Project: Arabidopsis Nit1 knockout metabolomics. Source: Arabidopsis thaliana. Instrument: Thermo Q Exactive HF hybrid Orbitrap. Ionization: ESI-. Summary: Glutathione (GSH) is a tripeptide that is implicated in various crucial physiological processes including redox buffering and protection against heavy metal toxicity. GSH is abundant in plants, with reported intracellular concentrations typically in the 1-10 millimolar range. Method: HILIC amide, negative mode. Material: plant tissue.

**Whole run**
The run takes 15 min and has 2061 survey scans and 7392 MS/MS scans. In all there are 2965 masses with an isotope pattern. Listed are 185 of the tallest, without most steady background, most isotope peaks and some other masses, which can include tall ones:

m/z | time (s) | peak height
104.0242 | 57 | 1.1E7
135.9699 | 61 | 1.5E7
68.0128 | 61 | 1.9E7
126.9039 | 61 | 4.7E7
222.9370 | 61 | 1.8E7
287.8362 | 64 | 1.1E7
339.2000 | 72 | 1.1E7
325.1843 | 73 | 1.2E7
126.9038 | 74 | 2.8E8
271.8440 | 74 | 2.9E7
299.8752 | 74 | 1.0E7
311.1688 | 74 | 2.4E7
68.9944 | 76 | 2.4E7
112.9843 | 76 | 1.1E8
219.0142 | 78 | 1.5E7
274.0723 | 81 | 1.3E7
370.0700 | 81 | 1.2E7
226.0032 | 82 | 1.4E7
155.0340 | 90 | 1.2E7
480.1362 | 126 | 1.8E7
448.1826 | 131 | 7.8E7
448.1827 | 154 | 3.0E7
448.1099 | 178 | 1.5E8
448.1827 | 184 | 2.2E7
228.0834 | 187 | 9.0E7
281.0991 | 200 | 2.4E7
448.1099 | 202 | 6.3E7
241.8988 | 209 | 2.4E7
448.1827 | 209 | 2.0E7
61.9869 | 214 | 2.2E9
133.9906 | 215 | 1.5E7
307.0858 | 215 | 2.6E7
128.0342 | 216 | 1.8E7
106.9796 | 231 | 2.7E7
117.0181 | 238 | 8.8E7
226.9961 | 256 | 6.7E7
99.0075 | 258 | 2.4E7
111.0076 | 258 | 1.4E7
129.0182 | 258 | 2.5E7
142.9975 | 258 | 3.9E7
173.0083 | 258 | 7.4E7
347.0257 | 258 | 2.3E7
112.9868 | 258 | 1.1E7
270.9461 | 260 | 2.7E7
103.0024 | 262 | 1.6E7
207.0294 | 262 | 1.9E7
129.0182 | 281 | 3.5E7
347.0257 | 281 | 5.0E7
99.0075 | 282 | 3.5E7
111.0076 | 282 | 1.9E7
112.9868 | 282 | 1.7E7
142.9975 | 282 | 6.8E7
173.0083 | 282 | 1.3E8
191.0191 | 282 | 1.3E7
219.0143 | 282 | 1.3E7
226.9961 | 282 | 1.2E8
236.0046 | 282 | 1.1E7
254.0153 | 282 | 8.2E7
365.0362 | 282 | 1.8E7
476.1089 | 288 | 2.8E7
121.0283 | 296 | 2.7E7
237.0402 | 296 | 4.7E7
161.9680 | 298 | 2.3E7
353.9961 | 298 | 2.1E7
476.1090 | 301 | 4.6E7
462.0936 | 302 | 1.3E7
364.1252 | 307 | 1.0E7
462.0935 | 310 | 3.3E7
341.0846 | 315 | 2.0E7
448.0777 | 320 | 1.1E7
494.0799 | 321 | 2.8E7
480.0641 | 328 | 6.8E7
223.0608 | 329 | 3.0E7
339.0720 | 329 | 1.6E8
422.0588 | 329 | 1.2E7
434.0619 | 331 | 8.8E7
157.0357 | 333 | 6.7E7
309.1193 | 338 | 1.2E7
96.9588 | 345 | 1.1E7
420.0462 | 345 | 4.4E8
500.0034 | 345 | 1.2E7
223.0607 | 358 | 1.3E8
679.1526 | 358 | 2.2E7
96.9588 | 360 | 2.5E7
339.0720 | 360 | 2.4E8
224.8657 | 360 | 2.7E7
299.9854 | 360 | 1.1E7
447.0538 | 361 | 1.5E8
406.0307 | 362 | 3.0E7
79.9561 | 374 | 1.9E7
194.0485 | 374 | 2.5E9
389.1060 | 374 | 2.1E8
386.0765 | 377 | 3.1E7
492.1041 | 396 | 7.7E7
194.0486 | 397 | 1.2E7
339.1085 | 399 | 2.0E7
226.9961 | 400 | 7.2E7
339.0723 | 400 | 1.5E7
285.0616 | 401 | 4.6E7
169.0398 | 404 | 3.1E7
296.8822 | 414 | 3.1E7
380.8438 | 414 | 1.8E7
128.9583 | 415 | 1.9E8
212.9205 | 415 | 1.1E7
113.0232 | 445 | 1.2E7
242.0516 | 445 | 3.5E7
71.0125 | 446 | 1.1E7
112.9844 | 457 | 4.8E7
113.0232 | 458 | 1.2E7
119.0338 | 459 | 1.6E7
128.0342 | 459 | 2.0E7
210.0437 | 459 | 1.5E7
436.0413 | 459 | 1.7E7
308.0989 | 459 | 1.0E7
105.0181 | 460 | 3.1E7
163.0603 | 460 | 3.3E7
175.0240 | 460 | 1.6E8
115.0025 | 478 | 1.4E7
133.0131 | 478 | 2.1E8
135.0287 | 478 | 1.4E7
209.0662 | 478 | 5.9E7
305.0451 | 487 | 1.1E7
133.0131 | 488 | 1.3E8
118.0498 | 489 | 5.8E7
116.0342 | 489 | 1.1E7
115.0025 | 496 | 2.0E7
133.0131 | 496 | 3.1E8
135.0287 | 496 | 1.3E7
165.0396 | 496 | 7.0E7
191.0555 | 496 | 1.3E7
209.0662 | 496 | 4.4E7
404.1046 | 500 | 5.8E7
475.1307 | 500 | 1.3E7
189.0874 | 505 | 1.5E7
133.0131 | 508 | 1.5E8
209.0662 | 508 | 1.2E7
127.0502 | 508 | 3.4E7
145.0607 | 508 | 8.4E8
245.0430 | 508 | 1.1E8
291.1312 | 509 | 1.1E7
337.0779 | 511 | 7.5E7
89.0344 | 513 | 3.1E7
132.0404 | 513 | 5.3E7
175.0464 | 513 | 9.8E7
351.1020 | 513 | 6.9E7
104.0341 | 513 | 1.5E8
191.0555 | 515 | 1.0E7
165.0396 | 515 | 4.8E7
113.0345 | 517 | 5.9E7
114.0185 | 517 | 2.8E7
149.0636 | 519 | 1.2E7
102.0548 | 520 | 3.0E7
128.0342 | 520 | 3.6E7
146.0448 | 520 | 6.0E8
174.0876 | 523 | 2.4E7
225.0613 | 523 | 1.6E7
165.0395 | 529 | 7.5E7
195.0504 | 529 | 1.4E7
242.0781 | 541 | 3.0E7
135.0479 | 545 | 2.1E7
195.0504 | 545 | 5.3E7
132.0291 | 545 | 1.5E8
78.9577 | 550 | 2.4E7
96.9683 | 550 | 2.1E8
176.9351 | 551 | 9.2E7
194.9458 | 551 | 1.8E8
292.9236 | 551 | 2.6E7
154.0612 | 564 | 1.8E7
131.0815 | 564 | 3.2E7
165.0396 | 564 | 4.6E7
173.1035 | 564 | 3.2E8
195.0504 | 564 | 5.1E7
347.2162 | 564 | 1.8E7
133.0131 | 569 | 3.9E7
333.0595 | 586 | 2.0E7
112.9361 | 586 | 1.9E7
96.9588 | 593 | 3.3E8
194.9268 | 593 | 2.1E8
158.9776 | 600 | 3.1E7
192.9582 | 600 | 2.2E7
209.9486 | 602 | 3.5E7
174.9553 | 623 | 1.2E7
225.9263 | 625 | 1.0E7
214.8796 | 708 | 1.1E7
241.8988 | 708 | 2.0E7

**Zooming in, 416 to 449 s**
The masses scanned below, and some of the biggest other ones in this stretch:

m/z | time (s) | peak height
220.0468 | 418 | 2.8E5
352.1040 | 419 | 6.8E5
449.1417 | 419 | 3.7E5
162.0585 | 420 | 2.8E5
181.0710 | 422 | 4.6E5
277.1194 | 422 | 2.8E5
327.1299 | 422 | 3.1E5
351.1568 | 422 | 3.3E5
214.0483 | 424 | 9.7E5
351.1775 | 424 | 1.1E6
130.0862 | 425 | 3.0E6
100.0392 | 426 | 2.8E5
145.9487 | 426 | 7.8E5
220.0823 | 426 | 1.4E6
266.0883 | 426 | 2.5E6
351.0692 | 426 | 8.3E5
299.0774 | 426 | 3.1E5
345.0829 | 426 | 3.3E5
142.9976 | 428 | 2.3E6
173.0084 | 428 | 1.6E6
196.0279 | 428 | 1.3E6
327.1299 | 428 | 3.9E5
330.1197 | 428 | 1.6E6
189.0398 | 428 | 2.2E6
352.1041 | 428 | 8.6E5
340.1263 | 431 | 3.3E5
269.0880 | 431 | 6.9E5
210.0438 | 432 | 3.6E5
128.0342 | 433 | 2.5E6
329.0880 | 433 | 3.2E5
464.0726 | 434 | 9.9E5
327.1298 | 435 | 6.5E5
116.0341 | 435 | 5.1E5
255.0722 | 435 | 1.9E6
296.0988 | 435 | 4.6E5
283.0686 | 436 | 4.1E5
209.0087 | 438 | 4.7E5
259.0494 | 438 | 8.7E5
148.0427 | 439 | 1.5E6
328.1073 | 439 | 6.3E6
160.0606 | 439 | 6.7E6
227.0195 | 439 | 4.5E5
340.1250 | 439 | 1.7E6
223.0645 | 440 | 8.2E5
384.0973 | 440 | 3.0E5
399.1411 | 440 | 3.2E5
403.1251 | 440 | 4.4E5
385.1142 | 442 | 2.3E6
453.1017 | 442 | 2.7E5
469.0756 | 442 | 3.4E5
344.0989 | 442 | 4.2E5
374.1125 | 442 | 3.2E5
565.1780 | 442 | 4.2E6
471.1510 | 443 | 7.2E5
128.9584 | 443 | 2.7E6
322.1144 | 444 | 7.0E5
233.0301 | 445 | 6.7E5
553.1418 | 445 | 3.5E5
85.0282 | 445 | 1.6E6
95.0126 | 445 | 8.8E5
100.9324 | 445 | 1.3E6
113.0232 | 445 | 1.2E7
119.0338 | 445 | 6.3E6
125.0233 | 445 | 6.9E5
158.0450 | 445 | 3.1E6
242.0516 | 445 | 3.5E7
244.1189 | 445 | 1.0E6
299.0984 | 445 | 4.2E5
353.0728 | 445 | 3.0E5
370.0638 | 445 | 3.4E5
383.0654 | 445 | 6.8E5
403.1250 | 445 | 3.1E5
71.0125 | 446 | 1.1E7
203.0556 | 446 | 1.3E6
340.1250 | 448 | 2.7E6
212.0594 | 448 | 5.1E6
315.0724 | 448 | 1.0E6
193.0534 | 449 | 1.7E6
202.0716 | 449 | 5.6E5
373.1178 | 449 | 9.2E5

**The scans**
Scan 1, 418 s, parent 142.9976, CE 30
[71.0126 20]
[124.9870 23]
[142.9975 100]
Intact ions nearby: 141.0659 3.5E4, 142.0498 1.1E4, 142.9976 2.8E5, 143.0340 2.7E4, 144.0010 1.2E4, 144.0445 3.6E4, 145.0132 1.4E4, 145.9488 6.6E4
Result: Ion formula probably C5H3O5-. This scan alone may not settle the call.
Assigned peaks: 71.0126 C3H3O2- (loss of C2O3) | 142.9975 precursor

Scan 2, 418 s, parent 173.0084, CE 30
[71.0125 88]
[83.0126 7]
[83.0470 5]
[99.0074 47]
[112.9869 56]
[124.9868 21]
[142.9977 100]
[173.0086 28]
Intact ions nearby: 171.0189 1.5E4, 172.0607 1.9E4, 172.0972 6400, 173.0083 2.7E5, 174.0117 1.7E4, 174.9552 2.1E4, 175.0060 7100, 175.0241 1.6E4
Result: Putatively Dehydroascorbic acid (C6H6O6, [M-H]-): O=C1OC(C(O)CO)C(=O)C1=O. Class: Organoheterocyclic compounds / Lactones.
Assigned peaks: 71.0125 C3H3O2- | 83.0126 C4H3O2- (loss of C2H2O4) | 99.0074 C4H3O3- (loss of C2H2O3) | 112.9869 C4HO4- (*C1OC(=O)C(=O)C1=O) | 142.9977 C5H3O5- (loss of CH2O) | 173.0086 precursor

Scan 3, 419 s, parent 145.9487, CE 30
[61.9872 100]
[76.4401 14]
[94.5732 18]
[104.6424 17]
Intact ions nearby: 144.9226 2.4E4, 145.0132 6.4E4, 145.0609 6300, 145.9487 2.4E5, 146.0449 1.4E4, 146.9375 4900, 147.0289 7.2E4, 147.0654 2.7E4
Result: Likely inorganic or metal-containing ion. This scan alone may not settle the call.

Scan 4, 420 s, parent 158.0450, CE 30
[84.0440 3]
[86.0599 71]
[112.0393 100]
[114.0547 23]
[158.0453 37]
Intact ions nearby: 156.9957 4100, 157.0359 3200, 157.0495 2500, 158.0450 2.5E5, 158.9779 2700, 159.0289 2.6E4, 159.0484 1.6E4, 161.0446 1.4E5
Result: Composition C6H8NO4-; not identified further.
Assigned peaks: 86.0599 C4H8NO- (loss of C2O3) | 112.0393 C5H6NO2- (loss of CH2O2) | 114.0547 C5H8NO2- (loss of CO2) | 158.0453 precursor

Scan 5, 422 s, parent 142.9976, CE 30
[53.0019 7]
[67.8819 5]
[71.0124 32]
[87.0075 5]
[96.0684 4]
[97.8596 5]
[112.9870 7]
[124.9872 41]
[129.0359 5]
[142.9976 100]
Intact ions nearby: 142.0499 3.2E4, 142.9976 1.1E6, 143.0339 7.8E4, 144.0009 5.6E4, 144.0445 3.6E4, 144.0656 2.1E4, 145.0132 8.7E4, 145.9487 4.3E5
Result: Composition C5H3O5-; not identified further.
Assigned peaks: 53.0019 C3HO- (loss of C2H2O4) | 71.0124 C3H3O2- (loss of C2O3) | 87.0075 C3H3O3- (loss of C2O2) | 112.9870 C4HO4- (loss of CH2O) | 142.9976 precursor

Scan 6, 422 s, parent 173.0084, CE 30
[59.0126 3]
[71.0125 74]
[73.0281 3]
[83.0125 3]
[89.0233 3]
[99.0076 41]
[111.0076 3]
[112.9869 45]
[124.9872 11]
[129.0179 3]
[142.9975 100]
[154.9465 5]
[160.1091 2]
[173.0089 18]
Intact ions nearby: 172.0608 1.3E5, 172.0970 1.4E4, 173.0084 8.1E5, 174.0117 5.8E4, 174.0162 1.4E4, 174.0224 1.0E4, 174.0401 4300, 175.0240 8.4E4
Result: Putatively Dehydroascorbic acid (C6H6O6, [M-H]-): O=C1OC(C(O)CO)C(=O)C1=O. Class: Organoheterocyclic compounds / Lactones.
Assigned peaks: 59.0126 C2H3O2- acetate or sugar cross-ring ion | 71.0125 C3H3O2- | 73.0281 C3H5O2- (loss of C3O4) | 83.0125 C4H3O2- (loss of C2H2O4) | 99.0076 C4H3O3- (loss of C2H2O3) | 111.0076 C5H3O3- (loss of CH2O3) | 112.9869 C4HO4- (*C1OC(=O)C(=O)C1=O) | 129.0179 C5H5O4- (loss of CO2) | 142.9975 C5H3O5- (loss of CH2O) | 173.0089 precursor

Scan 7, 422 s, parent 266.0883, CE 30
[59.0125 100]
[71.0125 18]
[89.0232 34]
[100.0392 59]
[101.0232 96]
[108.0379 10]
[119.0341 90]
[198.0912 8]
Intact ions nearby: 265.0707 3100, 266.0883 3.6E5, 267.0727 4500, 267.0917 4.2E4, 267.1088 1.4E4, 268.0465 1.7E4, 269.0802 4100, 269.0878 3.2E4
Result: C8H15NO6, seen as [M+HCOO]-. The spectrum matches N-acetylglucosamine, CC(O)=NC1C(O)OC(CO)C(O)C1O (MSI level 2). Ambiguous: N-Acetyl-D-Mannosamine (CC(=O)NC(C=O)C(O)C(O)C(O)CO) fits too. Compound class: Organic oxygen compounds > Organooxygen compounds.
Assigned peaks: 59.0125 C2H3O2- | 71.0125 C3H3O2- | 89.0232 C3H5O3- | 100.0392 C4H6NO2- | 101.0232 C4H5O3- | 119.0341 C4H7O4-

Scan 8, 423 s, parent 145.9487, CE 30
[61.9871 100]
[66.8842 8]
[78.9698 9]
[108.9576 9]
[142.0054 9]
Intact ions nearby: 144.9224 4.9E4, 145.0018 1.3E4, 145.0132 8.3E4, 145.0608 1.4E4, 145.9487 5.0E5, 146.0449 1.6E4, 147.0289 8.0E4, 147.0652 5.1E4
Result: Likely inorganic or metal-containing ion.

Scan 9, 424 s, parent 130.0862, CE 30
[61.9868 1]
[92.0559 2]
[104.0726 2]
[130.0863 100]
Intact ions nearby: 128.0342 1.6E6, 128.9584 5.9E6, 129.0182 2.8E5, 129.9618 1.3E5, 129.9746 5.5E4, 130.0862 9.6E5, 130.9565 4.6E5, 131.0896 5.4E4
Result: Composition C6H12NO2-; not identified further. This scan alone may not settle the call.

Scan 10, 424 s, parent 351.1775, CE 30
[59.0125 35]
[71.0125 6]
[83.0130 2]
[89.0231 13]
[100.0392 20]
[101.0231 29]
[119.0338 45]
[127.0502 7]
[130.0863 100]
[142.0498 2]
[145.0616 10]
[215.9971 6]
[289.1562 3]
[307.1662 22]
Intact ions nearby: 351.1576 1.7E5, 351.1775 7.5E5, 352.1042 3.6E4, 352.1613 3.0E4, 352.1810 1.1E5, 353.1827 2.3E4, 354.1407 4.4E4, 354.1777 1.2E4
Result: Tentative formulas, best first: C14H27N2O8-, score 0.65. Under C14H27N2O8-: assigned product ions: 145.0616 C5H9N2O3-, 130.0863 C6H12NO2-, 127.0502 C5H7N2O2-, 119.0338 C4H7O4-, 101.0231 C4H5O3-, 100.0392 C4H6NO2-, 89.0231 C3H5O3-, 71.0125 C3H3O2-, 59.0125 C2H3O2-.

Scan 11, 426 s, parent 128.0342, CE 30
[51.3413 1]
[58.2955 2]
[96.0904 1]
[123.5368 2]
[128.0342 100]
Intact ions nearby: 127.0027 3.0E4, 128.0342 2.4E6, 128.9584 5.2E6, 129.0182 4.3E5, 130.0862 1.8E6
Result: Ion formula probably C5H6NO3-. This scan alone may not settle the call.

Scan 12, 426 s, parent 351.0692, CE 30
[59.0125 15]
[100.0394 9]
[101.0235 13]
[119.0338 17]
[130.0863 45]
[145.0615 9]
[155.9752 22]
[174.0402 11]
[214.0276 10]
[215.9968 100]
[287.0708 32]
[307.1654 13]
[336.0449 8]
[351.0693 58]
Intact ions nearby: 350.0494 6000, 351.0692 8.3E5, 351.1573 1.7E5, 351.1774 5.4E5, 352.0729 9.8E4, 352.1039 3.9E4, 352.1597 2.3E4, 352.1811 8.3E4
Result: Tentative formulas, best first: C12H19N2O6S2-, score 0.28. By mass alone: 101.0235 C4H5O3-, 100.0394 C4H6NO2-, 59.0125 C2H3O2-.

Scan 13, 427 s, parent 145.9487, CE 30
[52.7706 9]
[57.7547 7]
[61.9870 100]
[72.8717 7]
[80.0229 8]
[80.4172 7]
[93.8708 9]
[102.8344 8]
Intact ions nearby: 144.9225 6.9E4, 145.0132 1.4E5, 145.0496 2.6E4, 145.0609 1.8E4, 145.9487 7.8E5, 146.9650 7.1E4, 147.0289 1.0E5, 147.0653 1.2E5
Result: Likely inorganic or metal-containing ion. This scan alone may not settle the call.

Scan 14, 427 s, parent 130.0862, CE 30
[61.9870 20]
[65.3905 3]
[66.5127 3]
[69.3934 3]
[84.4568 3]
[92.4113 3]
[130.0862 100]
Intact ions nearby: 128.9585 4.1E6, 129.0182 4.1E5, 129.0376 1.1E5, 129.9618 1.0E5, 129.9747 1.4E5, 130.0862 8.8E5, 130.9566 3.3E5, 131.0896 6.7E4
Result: Composition C6H12NO2-; not identified further. This scan alone may not settle the call.

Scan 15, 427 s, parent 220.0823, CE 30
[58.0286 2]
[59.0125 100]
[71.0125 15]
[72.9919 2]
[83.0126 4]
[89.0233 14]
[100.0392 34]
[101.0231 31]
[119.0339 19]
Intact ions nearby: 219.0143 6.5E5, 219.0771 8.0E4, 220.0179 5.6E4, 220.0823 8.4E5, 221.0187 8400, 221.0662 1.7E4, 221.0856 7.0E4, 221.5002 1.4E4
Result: Elutes with scan 7, and the two masses fit one molecule, C8H15NO6, as [M+HCOO]- there and [M-H]- here. [M-H]- of N-acetylglucosamine (C8H15NO6); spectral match. C1(O)OC(CO)C(O)C(O)C1N=C(C)O Could also be N-Acetyl-D-Mannosamine (CC(=O)NC(C=O)C(O)C(O)C(O)CO). Belongs to Organic oxygen compounds / Organooxygen compounds.
Assigned peaks: 58.0286 C2H4NO- | 59.0125 C2H3O2- | 71.0125 C3H3O2- | 72.9919 C2HO3- | 83.0126 C4H3O2- | 89.0233 C3H5O3- | 100.0392 C4H6NO2- | 101.0231 C4H5O3- | 119.0339 C4H7O4-

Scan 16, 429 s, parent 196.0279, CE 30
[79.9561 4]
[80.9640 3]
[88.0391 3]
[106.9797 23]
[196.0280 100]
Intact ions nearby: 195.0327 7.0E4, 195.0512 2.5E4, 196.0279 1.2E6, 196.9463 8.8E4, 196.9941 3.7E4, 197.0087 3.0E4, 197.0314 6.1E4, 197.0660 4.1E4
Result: Ion C5H10NO5S-, likely [M-H]- of C5H11NO5S; structure open.
Possible structures for C5H11NO5S [M-H]- (probability): CN(CCS(=O)(=O)O)CC(=O)O (in silico) (0.14) | Tauropine, CC(NCCS(=O)(=O)O)C(=O)O (0.13) | not listed (0.73)
Assigned peaks: 80.9640 HO3S- | 88.0391 C3H6NO2- | 106.9797 C2H3O3S- (loss of C3H7NO2) | 196.0280 precursor

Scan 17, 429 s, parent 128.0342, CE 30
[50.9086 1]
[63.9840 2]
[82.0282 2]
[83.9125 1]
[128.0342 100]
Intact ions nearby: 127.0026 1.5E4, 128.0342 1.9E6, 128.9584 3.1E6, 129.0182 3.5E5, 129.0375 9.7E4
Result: Ion formula probably C5H6NO3-.

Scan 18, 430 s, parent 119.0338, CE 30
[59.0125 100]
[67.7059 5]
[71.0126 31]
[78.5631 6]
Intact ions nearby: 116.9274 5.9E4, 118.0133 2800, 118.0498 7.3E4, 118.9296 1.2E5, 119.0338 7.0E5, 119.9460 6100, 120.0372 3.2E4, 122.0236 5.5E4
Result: Composition C4H7O4-; not identified further.
Assigned peaks: 59.0125 C2H3O2- (loss of C2H4O2) | 71.0126 C3H3O2- (loss of CH4O2)

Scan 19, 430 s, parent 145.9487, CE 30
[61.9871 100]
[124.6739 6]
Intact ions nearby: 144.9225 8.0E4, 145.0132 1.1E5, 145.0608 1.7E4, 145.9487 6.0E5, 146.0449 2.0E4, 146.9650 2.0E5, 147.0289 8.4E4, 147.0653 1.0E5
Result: Likely inorganic or metal-containing ion. This scan alone may not settle the call.

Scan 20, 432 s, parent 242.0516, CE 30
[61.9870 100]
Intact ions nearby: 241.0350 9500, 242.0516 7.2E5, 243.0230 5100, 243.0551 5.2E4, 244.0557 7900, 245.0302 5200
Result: Ion formula probably C6H12NO9-.

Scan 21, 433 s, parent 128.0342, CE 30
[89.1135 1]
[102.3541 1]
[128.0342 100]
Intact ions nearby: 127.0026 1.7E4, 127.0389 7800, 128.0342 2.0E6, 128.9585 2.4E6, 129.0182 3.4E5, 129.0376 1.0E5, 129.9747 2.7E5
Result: Ion formula probably C5H6NO3-. This scan alone may not settle the call.

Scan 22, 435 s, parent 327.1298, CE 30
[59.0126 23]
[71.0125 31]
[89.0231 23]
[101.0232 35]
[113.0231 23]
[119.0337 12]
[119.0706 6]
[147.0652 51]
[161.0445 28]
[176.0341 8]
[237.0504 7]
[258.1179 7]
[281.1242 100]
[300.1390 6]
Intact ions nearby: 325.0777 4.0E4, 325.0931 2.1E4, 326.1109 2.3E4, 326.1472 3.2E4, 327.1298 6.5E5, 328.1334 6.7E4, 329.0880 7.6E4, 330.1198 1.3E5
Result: Composition C12H23O10-; not identified further.
Assigned peaks: 59.0126 C2H3O2- | 71.0125 C3H3O2- | 89.0231 C3H5O3- | 101.0232 C4H5O3- | 113.0231 C5H5O3- | 119.0337 C4H7O4- | 119.0706 C5H11O3- | 147.0652 C6H11O4- | 161.0445 C6H9O5-

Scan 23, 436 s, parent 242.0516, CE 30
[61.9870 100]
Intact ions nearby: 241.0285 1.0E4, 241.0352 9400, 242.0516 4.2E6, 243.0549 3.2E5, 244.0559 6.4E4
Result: Ion formula probably C6H12NO9-. This scan alone may not settle the call.

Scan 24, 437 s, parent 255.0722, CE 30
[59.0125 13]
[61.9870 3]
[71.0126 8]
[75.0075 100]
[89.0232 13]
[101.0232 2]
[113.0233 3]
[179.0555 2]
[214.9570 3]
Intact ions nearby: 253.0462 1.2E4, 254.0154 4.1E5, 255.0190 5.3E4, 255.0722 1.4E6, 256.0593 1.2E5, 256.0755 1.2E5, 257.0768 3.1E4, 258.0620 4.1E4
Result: Ion formula probably C8H15O9-.
Possible structures for C8H16O9 [M-H]- (probability): O=C(CO)OC(O)C(O)C(O)C(O)C(O)CO (0.19) | 2,3,4,5,6,7,8-heptahydroxyoctanoic acid, O=C(O)C(O)C(O)C(O)C(O)C(O)C(O)CO (0.08) | 2-[(2R,3S,4R,5R)-1,2,3,4,5,6-hexahydroxyhexoxy]acetic acid, O=C(O)COC(O)C(O)C(O)C(O)C(O)CO (0.07) | not listed (0.66)
Assigned peaks: 59.0125 C2H3O2- | 71.0126 C3H3O2- | 75.0075 C2H3O3- | 89.0232 C3H5O3-

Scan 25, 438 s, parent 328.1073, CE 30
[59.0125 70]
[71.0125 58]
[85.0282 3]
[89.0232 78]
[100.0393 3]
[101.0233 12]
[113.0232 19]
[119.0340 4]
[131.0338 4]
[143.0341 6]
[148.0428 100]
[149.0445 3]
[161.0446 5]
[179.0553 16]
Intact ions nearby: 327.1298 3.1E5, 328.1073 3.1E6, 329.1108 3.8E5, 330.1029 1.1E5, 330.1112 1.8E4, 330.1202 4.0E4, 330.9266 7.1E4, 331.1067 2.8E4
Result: Tentative formulas, best first: C11H22NO8S-, score 0.43; C11H24NO6P2-, score 0.20. Mass differences fit C6H12O6 to 148.0428. By mass alone: 113.0232 C5H5O3-, 101.0233 C4H5O3-, 89.0232 C3H5O3-, 71.0125 C3H3O2-, 59.0125 C2H3O2-. Possible markers: 113.0232 (hexuronic acid or hexose fragment), 89.0232 (lactate).

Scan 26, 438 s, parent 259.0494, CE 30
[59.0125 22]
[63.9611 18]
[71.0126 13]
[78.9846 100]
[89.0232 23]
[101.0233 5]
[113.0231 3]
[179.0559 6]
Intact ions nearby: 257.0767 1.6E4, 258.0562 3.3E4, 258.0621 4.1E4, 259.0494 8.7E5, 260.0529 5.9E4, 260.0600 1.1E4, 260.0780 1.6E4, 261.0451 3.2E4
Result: [M-H]- of C7H16O8S; best candidate, uncertain: 1-methylsulfonylhexane-1,2,3,4,5,6-hexol, CS(=O)(=O)C(O)C(O)C(O)C(O)C(O)CO.
Possible structures for C7H16O8S [M-H]- (probability): 1-methylsulfonylhexane-1,2,3,4,5,6-hexol, CS(=O)(=O)C(O)C(O)C(O)C(O)C(O)CO (0.68) | not listed (0.32)
Assigned peaks: 59.0125 C2H3O2- | 71.0126 C3H3O2- | 78.9846 CH3O2S- | 89.0232 C3H5O3- | 101.0233 C4H5O3- | 179.0559 C6H11O6- (loss of CH4O2S)

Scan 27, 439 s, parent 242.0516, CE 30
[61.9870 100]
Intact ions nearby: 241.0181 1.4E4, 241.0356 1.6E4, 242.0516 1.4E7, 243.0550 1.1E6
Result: Ion formula probably C6H12NO9-. This scan alone may not settle the call.

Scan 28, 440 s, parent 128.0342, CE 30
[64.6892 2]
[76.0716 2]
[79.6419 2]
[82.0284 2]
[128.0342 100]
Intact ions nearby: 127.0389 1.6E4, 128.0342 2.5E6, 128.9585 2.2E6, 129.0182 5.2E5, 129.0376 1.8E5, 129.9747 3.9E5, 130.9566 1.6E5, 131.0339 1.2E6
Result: Composition C5H6NO3-; not identified further. This scan alone may not settle the call.

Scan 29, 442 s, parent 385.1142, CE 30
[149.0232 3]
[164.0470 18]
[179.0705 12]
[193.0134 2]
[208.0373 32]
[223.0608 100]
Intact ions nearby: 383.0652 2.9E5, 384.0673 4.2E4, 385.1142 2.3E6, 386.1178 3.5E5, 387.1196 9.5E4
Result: [M-H]- of C17H22O10; a weak lead is Sinapic acid O-glucoside, COc1cc(C=CC(=O)O)cc(OC)c1OC1OC(CO)C(O)C(O)C1O or something close to it.
Possible structures for C17H22O10 [M-H]- (probability): Sinapic acid O-glucoside, COc1cc(C=CC(=O)O)cc(OC)c1OC1OC(CO)C(O)C(O)C1O (0.31) | Sinapoylhexoside, COc1cc(C=CC(=O)OC2OC(CO)C(O)C(O)C2O)cc(OC)c1O (0.16) | not listed (0.53)
Assigned peaks: 179.0705 C10H11O3- | 223.0608 C11H11O5-

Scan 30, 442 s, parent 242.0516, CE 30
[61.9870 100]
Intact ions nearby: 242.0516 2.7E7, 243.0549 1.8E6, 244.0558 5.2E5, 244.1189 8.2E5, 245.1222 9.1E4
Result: Ion formula probably C6H12NO9-. This scan alone may not settle the call.

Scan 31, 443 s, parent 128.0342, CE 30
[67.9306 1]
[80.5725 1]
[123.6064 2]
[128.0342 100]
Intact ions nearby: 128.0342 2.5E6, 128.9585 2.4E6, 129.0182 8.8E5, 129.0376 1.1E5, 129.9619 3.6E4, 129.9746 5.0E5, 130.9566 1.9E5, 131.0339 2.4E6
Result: Ion formula probably C5H6NO3-. This scan alone may not settle the call.

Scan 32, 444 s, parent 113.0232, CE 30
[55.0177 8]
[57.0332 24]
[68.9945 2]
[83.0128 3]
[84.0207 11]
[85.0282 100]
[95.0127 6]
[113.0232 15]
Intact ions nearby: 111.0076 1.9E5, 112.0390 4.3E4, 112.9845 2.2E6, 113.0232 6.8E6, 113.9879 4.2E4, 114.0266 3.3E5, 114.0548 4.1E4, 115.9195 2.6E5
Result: Ion C5H5O3-, likely [M-H]- of C5H6O3; structure open.
Possible structures for C5H6O3 [M-H]- (probability): CC1=C(O)C(=O)CO1 (0.39) | 2-methyloxolane-3,4-dione, CC1OCC(=O)C1=O (0.06) | 3-hydroxy-2H-pyran-5-one, O=C1C=C(O)COC1 (0.04) | not listed (0.51)
Assigned peaks: 55.0177 C3H3O- (loss of C2H2O2) | 57.0332 C3H5O- (loss of C2O2) | 85.0282 C4H5O2- (loss of CO) | 95.0127 C5H3O2- (loss of H2O) | 113.0232 precursor

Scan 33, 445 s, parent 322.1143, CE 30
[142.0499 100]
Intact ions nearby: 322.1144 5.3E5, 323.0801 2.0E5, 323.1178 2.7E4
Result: Ion formula probably C12H20NO9-. This scan alone may not settle the call.
Assigned peaks: 142.0499 C6H8NO3-

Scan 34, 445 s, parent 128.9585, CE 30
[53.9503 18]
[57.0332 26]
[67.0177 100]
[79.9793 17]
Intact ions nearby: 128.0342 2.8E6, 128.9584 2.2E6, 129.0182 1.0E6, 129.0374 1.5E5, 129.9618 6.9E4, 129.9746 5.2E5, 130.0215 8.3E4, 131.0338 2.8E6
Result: Ion formula probably C3HN2S2-. Much of the strong signal is not assigned to this ion.

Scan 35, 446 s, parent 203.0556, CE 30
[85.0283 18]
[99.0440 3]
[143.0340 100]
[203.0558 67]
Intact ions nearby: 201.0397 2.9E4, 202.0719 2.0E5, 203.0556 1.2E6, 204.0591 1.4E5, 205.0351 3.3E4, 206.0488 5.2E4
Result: Ion formula probably C8H11O6-.
Assigned peaks: 85.0283 C4H5O2- | 143.0340 C6H7O4- (loss of C2H4O2) | 203.0558 precursor

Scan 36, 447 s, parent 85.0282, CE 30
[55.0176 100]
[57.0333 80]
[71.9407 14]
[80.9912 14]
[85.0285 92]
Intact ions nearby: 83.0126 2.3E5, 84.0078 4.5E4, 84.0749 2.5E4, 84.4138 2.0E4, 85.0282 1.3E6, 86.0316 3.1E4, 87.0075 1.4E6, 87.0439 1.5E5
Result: Ion C4H5O2-, likely [M-H]- of C4H6O2; structure open.
Assigned peaks: 55.0176 C3H3O- (loss of CH2O) | 57.0333 C3H5O- (loss of CO) | 85.0285 precursor

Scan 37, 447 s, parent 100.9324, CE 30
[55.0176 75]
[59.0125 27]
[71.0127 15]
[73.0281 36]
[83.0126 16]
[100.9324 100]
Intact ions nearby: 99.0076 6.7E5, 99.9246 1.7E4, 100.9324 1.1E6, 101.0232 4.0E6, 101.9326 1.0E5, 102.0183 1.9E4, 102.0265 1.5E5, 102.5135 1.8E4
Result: Unknown. The spectrum may be mixed.

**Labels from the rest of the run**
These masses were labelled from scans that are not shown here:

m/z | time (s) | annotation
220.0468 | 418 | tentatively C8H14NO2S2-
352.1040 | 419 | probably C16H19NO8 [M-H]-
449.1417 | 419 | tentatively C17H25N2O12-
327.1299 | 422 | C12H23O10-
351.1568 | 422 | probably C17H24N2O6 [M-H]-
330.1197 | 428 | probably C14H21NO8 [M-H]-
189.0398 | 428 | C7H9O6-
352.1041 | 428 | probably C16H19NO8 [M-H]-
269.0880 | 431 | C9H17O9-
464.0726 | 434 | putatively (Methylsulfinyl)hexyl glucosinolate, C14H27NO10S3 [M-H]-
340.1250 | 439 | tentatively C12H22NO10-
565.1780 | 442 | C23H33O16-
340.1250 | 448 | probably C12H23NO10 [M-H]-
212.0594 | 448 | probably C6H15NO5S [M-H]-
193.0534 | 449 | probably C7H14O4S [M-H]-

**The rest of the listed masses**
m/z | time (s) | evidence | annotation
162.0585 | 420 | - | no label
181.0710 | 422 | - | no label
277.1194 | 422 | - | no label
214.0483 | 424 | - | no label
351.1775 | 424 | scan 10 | no label
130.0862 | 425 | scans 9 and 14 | probably C6H12NO2-
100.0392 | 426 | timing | probably an in-source fragment of the molecule that gives 266.0883 (putatively N-acetylglucosamine or an isomer)
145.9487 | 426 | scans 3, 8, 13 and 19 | probably an inorganic or metal-containing ion
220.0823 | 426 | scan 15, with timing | probably [M-H]- of the molecule that gives 266.0883 (putatively N-acetylglucosamine or an isomer)
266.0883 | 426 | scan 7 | putatively N-acetylglucosamine or an isomer, C8H15NO6 [M+HCOO]-
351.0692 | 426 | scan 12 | no label
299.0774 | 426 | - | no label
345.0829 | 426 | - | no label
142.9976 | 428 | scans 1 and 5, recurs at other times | tentatively C5H3O5- (perhaps background, or a peak's tail)
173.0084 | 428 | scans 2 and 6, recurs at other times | putatively Dehydroascorbic acid, C6H6O6 [M-H]- (perhaps background, or a peak's tail)
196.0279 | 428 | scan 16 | probably C5H11NO5S [M-H]-
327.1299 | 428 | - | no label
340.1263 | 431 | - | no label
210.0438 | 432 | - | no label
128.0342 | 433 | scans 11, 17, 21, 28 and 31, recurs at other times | tentatively C5H6NO3- (perhaps background, or a peak's tail)
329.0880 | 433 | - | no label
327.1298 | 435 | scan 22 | C12H23O10-
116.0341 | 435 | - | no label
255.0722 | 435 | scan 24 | tentatively C8H15O9-
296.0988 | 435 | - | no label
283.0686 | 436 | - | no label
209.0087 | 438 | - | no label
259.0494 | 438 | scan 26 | tentatively 1-methylsulfonylhexane-1,2,3,4,5,6-hexol, C7H16O8S [M-H]-
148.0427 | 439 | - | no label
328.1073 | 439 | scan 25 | no label
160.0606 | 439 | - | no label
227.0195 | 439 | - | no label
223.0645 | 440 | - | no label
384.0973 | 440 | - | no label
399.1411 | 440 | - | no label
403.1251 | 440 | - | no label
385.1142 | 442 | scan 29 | tentatively Sinapic acid O-glucoside or an isomer, C17H22O10 [M-H]-
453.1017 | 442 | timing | probably [M-H+HCOONa]- of the molecule that gives 385.1142 (tentatively Sinapic acid O-glucoside or an isomer)
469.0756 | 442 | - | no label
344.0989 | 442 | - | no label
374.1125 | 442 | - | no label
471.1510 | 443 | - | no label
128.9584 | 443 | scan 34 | tentatively C3HN2S2- (the spectrum may be mixed)
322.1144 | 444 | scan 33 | tentatively C12H20NO9-
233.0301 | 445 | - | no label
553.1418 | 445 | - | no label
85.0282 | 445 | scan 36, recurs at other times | probably C4H6O2 [M-H]- (perhaps background, or a peak's tail)
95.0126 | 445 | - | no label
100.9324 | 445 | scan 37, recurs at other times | no label (perhaps background, or a peak's tail)
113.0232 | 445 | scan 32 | probably C5H6O3 [M-H]-
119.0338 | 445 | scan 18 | C4H7O4-
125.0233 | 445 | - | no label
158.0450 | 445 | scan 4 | C6H8NO4-
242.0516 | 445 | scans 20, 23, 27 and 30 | tentatively C6H12NO9-
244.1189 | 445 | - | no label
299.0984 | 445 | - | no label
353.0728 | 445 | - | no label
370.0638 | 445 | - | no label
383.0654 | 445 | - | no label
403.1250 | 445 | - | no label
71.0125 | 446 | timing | probably an in-source fragment of the molecule that gives 119.0338 (C4H7O4-)
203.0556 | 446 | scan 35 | tentatively C8H11O6-
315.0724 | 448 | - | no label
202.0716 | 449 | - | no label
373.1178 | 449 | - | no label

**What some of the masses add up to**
- At 426 s, 3 masses probably come from one molecule, putatively N-acetylglucosamine or an isomer (C8H15NO6): 266.0883 [M+HCOO]-, 220.0823 [M-H]- and 100.0392 fragment.
- At 442 s, 2 masses probably come from one molecule, tentatively Sinapic acid O-glucoside or an isomer (C17H22O10): 385.1142 [M-H]- and 453.1017 [M-H+HCOONa]-.